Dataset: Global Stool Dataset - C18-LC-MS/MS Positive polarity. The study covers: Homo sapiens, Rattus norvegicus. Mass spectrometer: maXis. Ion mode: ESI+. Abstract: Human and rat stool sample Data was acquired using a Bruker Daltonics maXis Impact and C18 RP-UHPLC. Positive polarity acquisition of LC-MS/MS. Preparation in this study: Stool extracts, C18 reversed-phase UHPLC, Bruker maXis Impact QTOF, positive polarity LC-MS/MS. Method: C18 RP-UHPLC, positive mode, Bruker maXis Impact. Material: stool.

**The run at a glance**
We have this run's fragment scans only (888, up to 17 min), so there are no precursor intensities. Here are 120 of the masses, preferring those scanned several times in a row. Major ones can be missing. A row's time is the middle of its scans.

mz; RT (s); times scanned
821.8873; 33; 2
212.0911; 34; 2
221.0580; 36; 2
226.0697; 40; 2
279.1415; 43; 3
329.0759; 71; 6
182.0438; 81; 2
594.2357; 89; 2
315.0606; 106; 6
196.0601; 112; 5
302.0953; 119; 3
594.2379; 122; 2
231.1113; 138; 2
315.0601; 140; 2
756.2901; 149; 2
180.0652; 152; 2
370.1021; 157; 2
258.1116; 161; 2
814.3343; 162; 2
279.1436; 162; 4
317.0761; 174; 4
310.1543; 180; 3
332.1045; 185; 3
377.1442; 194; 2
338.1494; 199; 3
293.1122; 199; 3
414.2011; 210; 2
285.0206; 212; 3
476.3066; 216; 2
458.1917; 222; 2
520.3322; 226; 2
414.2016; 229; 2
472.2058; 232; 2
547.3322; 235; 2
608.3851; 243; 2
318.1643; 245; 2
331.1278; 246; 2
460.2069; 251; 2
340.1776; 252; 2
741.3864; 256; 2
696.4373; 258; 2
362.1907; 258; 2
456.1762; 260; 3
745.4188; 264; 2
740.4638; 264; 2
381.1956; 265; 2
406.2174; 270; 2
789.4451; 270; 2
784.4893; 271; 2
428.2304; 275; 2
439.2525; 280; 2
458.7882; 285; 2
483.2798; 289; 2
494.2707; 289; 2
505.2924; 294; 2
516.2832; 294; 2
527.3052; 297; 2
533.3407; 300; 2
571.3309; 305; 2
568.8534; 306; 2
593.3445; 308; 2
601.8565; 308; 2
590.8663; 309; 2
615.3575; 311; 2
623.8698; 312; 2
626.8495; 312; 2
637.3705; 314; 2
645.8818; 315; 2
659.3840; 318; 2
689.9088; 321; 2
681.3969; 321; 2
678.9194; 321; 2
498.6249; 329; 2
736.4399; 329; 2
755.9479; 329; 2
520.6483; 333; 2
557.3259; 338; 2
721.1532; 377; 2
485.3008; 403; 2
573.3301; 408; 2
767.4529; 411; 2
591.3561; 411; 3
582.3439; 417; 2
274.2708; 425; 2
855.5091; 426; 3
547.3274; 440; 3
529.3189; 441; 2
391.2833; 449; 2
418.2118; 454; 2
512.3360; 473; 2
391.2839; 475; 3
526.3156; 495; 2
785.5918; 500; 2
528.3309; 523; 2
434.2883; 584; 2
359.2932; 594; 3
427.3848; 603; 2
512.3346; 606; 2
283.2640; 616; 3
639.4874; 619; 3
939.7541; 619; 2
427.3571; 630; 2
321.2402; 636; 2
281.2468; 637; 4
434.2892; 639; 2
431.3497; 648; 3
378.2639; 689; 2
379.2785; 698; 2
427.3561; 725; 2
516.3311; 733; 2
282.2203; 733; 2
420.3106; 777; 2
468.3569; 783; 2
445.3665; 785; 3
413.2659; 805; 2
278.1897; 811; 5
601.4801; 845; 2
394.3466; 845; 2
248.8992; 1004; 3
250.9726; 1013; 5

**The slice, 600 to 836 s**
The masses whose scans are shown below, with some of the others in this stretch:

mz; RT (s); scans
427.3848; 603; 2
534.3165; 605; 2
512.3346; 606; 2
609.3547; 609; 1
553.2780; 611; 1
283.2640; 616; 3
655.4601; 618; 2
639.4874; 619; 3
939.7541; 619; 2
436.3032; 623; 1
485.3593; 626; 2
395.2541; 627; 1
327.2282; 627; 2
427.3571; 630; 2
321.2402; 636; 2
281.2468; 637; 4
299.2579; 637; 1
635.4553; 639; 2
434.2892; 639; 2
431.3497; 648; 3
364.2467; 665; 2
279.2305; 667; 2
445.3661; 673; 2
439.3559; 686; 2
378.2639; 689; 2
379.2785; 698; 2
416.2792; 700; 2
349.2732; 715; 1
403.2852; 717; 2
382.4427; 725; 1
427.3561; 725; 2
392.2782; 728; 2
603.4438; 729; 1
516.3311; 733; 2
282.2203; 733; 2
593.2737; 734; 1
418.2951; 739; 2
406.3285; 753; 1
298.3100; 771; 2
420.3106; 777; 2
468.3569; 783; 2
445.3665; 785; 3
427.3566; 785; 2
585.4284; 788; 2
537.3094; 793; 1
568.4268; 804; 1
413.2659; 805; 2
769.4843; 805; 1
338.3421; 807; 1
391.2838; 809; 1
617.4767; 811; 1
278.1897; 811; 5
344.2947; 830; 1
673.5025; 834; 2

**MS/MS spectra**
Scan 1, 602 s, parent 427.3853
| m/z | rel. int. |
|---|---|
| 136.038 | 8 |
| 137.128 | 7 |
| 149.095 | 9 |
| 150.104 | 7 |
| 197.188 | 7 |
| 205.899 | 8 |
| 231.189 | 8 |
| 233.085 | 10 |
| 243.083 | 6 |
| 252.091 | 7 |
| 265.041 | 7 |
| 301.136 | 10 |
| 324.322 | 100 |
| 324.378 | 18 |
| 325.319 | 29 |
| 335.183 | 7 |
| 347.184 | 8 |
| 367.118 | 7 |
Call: Candidate ion formulas, none certain: C25H51N2O3+ 0.12.

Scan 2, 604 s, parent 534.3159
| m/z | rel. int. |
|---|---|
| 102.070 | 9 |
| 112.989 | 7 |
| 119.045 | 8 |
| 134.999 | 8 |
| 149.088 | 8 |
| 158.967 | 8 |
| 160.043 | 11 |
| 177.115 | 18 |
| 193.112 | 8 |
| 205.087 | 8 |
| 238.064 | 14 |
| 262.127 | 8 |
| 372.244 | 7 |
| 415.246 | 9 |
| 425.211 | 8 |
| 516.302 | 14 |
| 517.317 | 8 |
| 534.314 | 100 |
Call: Ion C31H45NNaO5+, likely [M+Na]+ of C31H45NO5; structure open. Another ion of the same compound would help confirm this.
Peak formulas, by exact mass:
- 534.314 precursor
- 516.302 C31H43NNaO4+ (loss of H2O)
- 119.045 C6H8NaO+

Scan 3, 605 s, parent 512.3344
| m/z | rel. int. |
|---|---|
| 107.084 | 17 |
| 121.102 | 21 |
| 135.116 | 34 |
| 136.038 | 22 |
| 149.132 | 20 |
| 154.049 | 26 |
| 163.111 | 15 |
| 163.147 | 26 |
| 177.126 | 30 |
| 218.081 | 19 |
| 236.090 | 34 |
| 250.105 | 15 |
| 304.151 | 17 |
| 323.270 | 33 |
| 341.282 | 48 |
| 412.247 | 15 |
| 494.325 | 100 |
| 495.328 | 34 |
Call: Comes out with scan 2, and together they fit one molecule, C31H45NO5, as [M+Na]+ there and [M+H]+ here. The ion is then C31H46NO5+.
Possible structures for C31H45NO5 [M+H]+ (probability):
- CC(CCC(=O)Nc1ccc(O)c(C(=O)O)c1)C1CCC2C3CCC4CC(O)CCC4(C)C3CCC12C (in silico): 0.20
- CC(CCC(=O)Nc1ccc(O)c(C(=O)O)c1)C1CCC2C3C(O)CC4CCCCC4(C)C3CCC12C: 0.05
- none of these: 0.75
Peak formulas, by exact mass:
- 494.325 C31H44NO4+ (loss of H2O)
- 412.247 C25H34NO4+
- 341.282 C24H37O+
- 323.270 C24H35+
- 304.151 C17H22NO4+
- 250.105 C13H16NO4+
- 236.090 C12H14NO4+
- 218.081 C12H12NO3+
- 177.126 C12H17O+
- 163.147 C12H19+
- 163.111 C11H15O+
- 154.049 C7H8NO3+
- 149.132 C11H17+
- 136.038 C7H6NO2+
- 135.116 C10H15+
- 121.102 C9H13+
- 107.084 C8H11+

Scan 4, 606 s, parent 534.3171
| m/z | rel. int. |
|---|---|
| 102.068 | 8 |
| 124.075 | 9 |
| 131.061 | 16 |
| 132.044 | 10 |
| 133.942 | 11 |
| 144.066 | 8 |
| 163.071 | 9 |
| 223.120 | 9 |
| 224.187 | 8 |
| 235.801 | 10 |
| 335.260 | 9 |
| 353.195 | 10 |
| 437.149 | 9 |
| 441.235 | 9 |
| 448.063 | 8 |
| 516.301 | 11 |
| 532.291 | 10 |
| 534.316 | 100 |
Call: Ion formula C31H45NNaO5+; adduct and structure open. Another ion of the same compound would help confirm this.

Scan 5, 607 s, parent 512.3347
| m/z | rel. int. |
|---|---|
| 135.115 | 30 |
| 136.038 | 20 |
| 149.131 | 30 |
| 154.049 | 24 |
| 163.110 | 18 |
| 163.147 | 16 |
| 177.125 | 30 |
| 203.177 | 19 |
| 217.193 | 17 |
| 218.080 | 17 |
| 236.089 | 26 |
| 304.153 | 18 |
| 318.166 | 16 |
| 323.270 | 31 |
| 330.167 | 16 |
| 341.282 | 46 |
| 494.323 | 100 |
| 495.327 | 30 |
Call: Comes out with scan 2, and together they fit one molecule, C31H45NO5, as [M+Na]+ there and [M+H]+ here. That would make the ion C31H46NO5+.
Possible structures for C31H45NO5 [M+H]+ (probability):
- CC(CCC(=O)Nc1ccc(O)c(C(=O)O)c1)C1CCC2C3CCC4CC(O)CCC4(C)C3CCC12C (in silico): 0.20
- CC(CCC(=O)Nc1ccc(O)c(C(=O)O)c1)C1CCC2C3C(O)CC4CCCCC4(C)C3CCC12C: 0.05
- none of these: 0.75
Peak formulas, by exact mass:
- 494.323 C31H44NO4+ (loss of H2O)
- 341.282 C24H37O+
- 330.167 C19H24NO4+
- 323.270 C24H35+
- 318.166 C18H24NO4+
- 304.153 C17H22NO4+
- 236.089 C12H14NO4+
- 218.080 C12H12NO3+
- 217.193 C16H25+
- 203.177 C15H23+
- 177.125 C12H17O+
- 163.147 C12H19+
- 163.110 C11H15O+
- 154.049 C7H8NO3+
- 149.131 C11H17+
- 136.038 C7H6NO2+
- 135.115 C10H15+

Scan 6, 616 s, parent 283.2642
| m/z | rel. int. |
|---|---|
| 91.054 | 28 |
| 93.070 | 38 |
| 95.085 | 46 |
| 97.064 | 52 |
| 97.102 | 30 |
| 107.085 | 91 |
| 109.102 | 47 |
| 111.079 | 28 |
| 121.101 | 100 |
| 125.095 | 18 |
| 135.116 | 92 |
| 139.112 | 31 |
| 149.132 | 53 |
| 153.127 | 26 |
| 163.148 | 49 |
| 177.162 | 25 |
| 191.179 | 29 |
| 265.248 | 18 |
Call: Tentative composition C18H35O2+. Another ion of the same compound would help confirm this.
Peak formulas, by exact mass:
- 153.127 C10H17O+
- 149.132 C11H17+
- 139.112 C9H15O+
- 135.116 C10H15+
- 125.095 C8H13O+
- 121.101 C9H13+
- 111.079 C7H11O+
- 109.102 C8H13+
- 107.085 C8H11+
- 97.064 C6H9O+
- 95.085 C7H11+
- 93.070 C7H9+
- 91.054 C7H7+

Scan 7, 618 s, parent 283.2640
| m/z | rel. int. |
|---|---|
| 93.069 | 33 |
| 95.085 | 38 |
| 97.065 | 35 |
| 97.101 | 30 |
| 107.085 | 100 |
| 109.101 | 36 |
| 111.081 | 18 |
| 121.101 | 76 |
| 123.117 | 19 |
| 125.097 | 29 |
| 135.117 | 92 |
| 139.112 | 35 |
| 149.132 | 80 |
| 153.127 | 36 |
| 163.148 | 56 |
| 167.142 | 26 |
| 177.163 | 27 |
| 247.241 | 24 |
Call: Tentative composition C18H35O2+. Another ion of the same compound would help confirm this.
Peak formulas, by exact mass:
- 247.241 C18H31+ (loss of 2 H2O)
- 167.142 C11H19O+
- 153.127 C10H17O+
- 149.132 C11H17+
- 139.112 C9H15O+
- 135.117 C10H15+
- 123.117 C9H15+
- 121.101 C9H13+
- 111.081 C7H11O+
- 109.101 C8H13+
- 107.085 C8H11+
- 97.101 C7H13+
- 97.065 C6H9O+
- 95.085 C7H11+
- 93.069 C7H9+

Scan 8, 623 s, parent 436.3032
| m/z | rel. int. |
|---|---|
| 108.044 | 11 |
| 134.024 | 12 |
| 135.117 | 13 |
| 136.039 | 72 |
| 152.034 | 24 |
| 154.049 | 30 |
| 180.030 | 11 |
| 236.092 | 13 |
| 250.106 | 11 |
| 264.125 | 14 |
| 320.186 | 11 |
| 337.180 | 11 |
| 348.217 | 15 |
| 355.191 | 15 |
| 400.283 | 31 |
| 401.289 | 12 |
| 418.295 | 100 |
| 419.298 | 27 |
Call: Ion formula C25H42NO5+; adduct and structure open. Class: Benzene and substituted derivatives.
Peak formulas, by exact mass:
- 418.295 C25H40NO4+ (loss of H2O)
- 400.283 C25H38NO3+ (loss of 2 H2O)
- 348.217 C20H30NO4+ (loss of C5H12O)
- 320.186 C18H26NO4+
- 250.106 C13H16NO4+
- 236.092 C12H14NO4+
- 154.049 C7H8NO3+
- 152.034 C7H6NO3+
- 136.039 C7H6NO2+
- 135.117 C10H15+
- 108.044 C6H6NO+

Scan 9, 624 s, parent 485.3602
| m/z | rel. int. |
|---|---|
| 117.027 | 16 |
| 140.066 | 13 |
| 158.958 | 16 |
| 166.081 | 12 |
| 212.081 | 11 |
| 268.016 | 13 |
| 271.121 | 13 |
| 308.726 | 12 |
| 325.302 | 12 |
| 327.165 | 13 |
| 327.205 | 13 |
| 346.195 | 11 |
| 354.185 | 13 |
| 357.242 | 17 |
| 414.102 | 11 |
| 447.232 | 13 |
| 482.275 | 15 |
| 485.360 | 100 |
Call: Tentative composition C31H49O4+. This scan alone may not settle the call. Some main peaks are unassigned, so the spectrum may be mixed.

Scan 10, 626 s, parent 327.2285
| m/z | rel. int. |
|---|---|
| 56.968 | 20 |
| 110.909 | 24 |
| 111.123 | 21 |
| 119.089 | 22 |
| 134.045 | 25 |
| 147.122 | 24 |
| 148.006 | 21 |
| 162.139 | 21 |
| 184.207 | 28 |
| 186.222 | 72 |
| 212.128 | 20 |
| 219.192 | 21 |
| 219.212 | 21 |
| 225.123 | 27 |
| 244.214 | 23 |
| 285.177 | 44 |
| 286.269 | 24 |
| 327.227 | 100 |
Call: Tentative composition C20H32NaO2+. This scan alone may not settle the call. Some main peaks are unassigned, so the spectrum may be mixed.

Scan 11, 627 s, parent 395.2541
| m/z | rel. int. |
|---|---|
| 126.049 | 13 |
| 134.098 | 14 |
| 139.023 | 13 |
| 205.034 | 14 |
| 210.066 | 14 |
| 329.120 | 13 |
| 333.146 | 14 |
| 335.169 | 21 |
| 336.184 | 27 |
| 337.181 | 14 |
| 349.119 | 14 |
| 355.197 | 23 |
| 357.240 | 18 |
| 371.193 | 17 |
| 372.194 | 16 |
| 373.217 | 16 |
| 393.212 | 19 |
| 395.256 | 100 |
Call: Ion formula C24H36NaO3+; adduct and structure open. Another ion of the same compound would help confirm this. Some main peaks are unassigned, so the spectrum may be mixed.

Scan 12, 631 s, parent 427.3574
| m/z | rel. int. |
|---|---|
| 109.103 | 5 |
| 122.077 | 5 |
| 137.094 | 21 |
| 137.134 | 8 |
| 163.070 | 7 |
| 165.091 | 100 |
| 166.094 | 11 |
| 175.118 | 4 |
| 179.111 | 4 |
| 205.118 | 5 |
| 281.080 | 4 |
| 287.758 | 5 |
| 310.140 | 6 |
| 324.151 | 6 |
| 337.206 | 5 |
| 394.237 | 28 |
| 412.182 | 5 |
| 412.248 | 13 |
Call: Ion C29H47O2+, likely [M+H]+ of C29H46O2; structure open.
Possible structures for C29H46O2 [M+H]+ (probability):
- Cc1c(C)c2c(c(C)c1O)CCC(C)(CCCC(C)CC=CC(C)C=CCC(C)C)O2: 0.08
- CC(C)=CCCC(C)=CCCC(C)CCCC1(C)CCc2c(C)c(O)c(C)c(C)c2O1: 0.03
- none of these: 0.89
Peak formulas, by exact mass:
- 165.091 C10H13O2+

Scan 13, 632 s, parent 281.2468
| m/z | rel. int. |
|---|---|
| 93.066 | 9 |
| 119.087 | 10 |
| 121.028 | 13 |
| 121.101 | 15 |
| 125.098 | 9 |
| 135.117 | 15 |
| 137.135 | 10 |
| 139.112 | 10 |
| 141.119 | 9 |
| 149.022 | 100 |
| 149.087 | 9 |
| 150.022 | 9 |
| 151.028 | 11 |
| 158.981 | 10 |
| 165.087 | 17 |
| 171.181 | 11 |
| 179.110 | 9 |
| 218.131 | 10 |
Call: Tentative composition C18H33O2+. This scan alone may not settle the call. Some main peaks are unassigned, so the spectrum may be mixed.

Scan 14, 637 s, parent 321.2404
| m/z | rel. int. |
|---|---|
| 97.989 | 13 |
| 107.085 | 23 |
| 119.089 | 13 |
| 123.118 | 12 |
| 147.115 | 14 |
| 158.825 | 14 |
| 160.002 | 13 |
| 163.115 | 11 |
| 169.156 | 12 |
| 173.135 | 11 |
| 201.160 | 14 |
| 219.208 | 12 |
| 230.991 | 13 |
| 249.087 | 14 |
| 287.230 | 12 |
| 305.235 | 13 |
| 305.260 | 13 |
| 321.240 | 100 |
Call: Ion formula C20H33O3+; adduct and structure open. This scan alone may not settle the call. Some main peaks are unassigned, so the spectrum may be mixed.

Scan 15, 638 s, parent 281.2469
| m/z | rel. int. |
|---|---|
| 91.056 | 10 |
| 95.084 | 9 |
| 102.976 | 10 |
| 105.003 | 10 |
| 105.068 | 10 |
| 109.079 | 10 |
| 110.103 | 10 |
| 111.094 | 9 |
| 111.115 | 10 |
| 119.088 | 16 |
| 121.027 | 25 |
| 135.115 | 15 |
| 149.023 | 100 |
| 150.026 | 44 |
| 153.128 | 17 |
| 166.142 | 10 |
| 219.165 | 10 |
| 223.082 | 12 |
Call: Tentative composition C18H33O2+. Some main peaks are unassigned, so the spectrum may be mixed.

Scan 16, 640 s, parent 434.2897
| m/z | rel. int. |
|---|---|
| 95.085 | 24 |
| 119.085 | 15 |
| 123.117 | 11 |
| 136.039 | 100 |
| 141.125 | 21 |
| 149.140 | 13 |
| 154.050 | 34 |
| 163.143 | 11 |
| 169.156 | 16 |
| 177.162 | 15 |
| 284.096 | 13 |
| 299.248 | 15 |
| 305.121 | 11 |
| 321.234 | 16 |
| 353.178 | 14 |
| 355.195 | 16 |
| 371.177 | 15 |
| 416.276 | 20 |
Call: Ion formula C25H40NO5+; adduct and structure open.
Peak formulas, by exact mass:
- 416.276 C25H38NO4+ (loss of H2O)
- 177.162 C13H21+
- 154.050 C7H8NO3+
- 123.117 C9H15+
- 119.085 C9H11+
- 95.085 C7H11+

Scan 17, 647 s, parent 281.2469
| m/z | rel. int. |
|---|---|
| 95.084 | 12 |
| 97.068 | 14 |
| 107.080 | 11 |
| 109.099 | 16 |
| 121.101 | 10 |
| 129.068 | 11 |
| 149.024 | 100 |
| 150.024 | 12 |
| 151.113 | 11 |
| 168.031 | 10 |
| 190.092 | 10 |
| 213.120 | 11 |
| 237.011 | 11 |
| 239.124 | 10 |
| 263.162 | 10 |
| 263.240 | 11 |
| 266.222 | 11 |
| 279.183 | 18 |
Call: Tentative composition C18H33O2+. Some main peaks are unassigned, so the spectrum may be mixed.

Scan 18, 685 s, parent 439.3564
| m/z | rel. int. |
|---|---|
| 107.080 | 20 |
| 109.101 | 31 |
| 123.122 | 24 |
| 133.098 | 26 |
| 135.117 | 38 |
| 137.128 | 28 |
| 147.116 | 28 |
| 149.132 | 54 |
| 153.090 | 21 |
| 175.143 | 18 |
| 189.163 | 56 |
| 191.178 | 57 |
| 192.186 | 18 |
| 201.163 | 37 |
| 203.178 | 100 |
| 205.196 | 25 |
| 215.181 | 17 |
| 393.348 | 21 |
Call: Ion formula C30H47O2+; adduct and structure open.
Peak formulas, by exact mass:
- 393.348 C29H45+ (loss of CH2O2)
- 205.196 C15H25+
- 203.178 C15H23+
- 201.163 C15H21+
- 191.178 C14H23+
- 189.163 C14H21+
- 153.090 C9H13O2+
- 149.132 C11H17+
- 147.116 C11H15+
- 135.117 C10H15+
- 109.101 C8H13+

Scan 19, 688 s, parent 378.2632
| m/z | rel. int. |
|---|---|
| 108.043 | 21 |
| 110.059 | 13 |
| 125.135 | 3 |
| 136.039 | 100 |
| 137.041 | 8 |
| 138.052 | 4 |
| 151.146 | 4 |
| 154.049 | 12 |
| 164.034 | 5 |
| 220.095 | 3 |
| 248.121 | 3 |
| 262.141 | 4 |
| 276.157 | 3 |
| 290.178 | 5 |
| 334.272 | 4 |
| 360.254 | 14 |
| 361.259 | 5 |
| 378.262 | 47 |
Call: Ion formula C22H36NO4+; adduct and structure open. Class: Benzene and substituted derivatives.
Peak formulas, by exact mass:
- 378.262 precursor
- 360.254 C22H34NO3+ (loss of H2O)
- 334.272 C21H36NO2+ (loss of CO2)
- 262.141 C15H20NO3+
- 164.034 C8H6NO3+
- 154.049 C7H8NO3+
- 136.039 C7H6NO2+
- 110.059 C6H8NO+
- 108.043 C6H6NO+

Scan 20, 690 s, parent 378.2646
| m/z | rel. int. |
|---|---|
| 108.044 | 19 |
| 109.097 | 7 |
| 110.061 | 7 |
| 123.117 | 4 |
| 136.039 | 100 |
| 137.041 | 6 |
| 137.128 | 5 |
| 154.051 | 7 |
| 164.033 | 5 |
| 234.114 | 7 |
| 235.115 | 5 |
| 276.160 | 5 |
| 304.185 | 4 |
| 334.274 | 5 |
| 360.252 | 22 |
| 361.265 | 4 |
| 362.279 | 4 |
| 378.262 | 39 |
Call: Ion C22H36NO4+, likely [M+H]+ of C22H35NO4; structure open. Class: Benzene and substituted derivatives.
Possible structures for C22H35NO4 [M+H]+ (probability):
- CCCCCCCCCCCCCCC(=O)Nc1ccc(O)c(C(=O)O)c1 (in silico): 0.15
- none of these: 0.85
Peak formulas, by exact mass:
- 378.262 precursor
- 360.252 C22H34NO3+ (loss of H2O)
- 334.274 C21H36NO2+ (loss of CO2)
- 276.160 C16H22NO3+
- 164.033 C8H6NO3+
- 136.039 C7H6NO2+
- 110.061 C6H8NO+
- 108.044 C6H6NO+

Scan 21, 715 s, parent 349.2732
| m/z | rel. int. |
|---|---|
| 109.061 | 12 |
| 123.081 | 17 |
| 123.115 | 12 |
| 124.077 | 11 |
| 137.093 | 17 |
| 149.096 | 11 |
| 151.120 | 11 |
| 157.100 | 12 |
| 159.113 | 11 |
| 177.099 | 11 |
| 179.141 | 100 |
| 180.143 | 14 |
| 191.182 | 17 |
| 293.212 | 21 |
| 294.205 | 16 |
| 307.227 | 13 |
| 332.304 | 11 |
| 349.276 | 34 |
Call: Tentative composition C22H37O3+.
Possible structures for C22H36O3 [M+H]+ (probability):
- CCCC=Cc1oc(CCCCCCCCCCC(=O)O)c(C)c1C: 0.14
- 12,15-Epoxy-13,14-dimethyleicosa-10,12,14-trienoic acid, CCCCCc1oc(C=CCCCCCCCCC(=O)O)c(C)c1C: 0.09
- none of these: 0.77
Peak formulas, by exact mass:
- 349.276 precursor
- 307.227 C19H31O3+ (loss of C3H6)
- 293.212 C18H29O3+ (loss of C4H8)
- 179.141 C12H19O+
- 157.100 C12H13+
- 149.096 C10H13O+
- 123.081 C8H11O+

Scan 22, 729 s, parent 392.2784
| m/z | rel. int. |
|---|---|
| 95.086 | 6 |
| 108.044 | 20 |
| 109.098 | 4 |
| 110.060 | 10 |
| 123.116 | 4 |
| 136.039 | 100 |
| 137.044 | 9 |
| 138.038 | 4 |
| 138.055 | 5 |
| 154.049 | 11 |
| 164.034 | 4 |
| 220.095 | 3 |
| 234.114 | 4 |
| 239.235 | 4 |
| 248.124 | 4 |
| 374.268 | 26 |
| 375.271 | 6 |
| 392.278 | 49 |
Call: Ion formula C23H38NO4+; adduct and structure open. Class: Benzene and substituted derivatives.
Peak formulas, by exact mass:
- 392.278 precursor
- 374.268 C23H36NO3+ (loss of H2O)
- 164.034 C8H6NO3+
- 154.049 C7H8NO3+
- 138.055 C7H8NO2+
- 136.039 C7H6NO2+
- 123.116 C9H15+
- 110.060 C6H8NO+
- 108.044 C6H6NO+
- 95.086 C7H11+

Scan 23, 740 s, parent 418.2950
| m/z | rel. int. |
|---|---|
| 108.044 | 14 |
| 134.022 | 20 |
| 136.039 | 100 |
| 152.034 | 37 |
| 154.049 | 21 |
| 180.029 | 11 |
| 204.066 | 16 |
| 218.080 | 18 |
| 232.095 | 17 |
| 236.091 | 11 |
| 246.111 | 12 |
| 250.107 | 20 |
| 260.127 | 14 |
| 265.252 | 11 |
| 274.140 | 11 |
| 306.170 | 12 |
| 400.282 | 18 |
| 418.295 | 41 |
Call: Ion formula C25H40NO4+; adduct and structure open.
Peak formulas, by exact mass:
- 418.295 precursor
- 400.282 C25H38NO3+ (loss of H2O)
- 306.170 C17H24NO4+
- 274.140 C16H20NO3+
- 265.252 C18H33O+
- 260.127 C15H18NO3+
- 250.107 C13H16NO4+
- 246.111 C14H16NO3+
- 236.091 C12H14NO4+
- 232.095 C13H14NO3+
- 218.080 C12H12NO3+
- 204.066 C11H10NO3+
- 180.029 C8H6NO4+
- 154.049 C7H8NO3+
- 152.034 C7H6NO3+
- 136.039 C7H6NO2+
- 134.022 C7H4NO2+
- 108.044 C6H6NO+

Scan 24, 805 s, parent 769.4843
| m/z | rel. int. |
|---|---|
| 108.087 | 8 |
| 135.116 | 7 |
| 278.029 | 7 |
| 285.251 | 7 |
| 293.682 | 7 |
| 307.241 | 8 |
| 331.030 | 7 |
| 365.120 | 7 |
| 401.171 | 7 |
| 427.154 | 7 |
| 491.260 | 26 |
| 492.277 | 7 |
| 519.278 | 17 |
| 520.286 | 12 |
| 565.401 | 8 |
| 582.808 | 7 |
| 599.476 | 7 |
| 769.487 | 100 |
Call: Unassigned.

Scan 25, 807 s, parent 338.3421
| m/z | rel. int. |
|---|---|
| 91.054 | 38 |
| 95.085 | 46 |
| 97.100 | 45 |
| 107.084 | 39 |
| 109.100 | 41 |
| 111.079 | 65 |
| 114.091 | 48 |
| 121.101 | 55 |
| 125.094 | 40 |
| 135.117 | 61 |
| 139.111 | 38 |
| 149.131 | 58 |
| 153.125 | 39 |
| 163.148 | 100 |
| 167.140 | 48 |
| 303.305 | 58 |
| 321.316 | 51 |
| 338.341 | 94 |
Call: Tentative: FA 22:1 amide (C22H43NO, [M+H]+).
Peak formulas, by exact mass:
- 338.341 precursor
- 321.316 C22H41O+ (loss of NH3)
- 303.305 C22H39+ (loss of H2O + NH3)
- 163.148 C12H19+
- 149.131 C11H17+
- 139.111 C9H15O+
- 135.117 C10H15+
- 125.094 C8H13O+
- 121.101 C9H13+
- 114.091 C6H12NO+
- 109.100 C8H13+
- 107.084 C8H11+
- 97.100 C7H13+
- 95.085 C7H11+

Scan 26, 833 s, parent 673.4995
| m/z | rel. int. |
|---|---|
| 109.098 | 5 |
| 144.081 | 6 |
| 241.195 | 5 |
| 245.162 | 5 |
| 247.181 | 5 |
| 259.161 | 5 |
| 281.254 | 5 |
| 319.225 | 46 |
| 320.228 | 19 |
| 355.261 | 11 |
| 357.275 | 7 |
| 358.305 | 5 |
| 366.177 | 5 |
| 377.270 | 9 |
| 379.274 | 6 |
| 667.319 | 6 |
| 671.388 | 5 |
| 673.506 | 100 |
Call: Small ions: 144.081 C10H10N+.

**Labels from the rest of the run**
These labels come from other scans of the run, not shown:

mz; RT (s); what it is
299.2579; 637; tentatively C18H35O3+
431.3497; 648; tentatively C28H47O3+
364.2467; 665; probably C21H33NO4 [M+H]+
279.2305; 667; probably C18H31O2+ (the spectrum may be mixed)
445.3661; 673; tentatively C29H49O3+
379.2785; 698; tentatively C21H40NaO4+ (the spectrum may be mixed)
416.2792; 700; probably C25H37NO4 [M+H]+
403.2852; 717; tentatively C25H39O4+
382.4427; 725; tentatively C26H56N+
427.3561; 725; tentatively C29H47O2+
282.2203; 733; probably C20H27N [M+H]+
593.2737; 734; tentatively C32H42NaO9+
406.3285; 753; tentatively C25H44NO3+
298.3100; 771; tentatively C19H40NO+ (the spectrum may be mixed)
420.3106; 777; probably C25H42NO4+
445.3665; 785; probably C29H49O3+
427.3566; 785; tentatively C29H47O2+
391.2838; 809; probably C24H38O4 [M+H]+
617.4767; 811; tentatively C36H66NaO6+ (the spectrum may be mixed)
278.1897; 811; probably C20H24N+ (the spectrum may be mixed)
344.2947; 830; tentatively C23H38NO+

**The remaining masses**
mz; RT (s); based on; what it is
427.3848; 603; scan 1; unknown
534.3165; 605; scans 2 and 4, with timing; probably [M+Na]+ of the molecule that gives 512.3346 (C31H45NO5)
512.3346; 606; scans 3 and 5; probably C31H45NO5 [M+H]+
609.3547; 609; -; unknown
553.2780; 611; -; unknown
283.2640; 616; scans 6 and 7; tentatively C18H35O2+
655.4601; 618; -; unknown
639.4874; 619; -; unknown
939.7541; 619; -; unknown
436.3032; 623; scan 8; C25H42NO5+
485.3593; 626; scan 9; tentatively C31H49O4+ (the spectrum may be mixed)
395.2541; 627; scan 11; probably C24H36NaO3+ (the spectrum may be mixed)
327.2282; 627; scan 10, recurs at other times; tentatively C20H32NaO2+ (the spectrum may be mixed) (perhaps background, or a peak's tail)
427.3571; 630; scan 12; probably C29H46O2 [M+H]+
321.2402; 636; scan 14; probably C20H33O3+ (the spectrum may be mixed)
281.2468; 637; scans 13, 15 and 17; tentatively C18H33O2+ (the spectrum may be mixed)
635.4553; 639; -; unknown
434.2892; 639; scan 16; C25H40NO5+
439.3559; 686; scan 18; C30H47O2+
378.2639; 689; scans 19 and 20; probably C22H35NO4 [M+H]+
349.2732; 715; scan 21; tentatively C22H37O3+
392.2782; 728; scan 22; C23H38NO4+
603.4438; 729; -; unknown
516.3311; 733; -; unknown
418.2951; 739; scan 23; C25H40NO4+
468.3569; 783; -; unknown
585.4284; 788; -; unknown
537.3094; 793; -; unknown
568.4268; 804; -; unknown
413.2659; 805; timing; probably [M+Na]+ of the molecule that gives 391.2838 (C24H38O4)
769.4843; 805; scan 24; unknown
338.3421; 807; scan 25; tentatively FA 22:1 amide or an isomer, C22H43NO [M+H]+, usually a lab contaminant
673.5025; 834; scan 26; unknown

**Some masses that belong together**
- At 606 s, 2 masses probably come from one molecule, C31H45NO5: 512.3346 [M+H]+ and 534.3165 [M+Na]+.
- At 809 s, 2 masses probably come from one molecule, C24H38O4: 391.2838 [M+H]+ and 413.2659 [M+Na]+.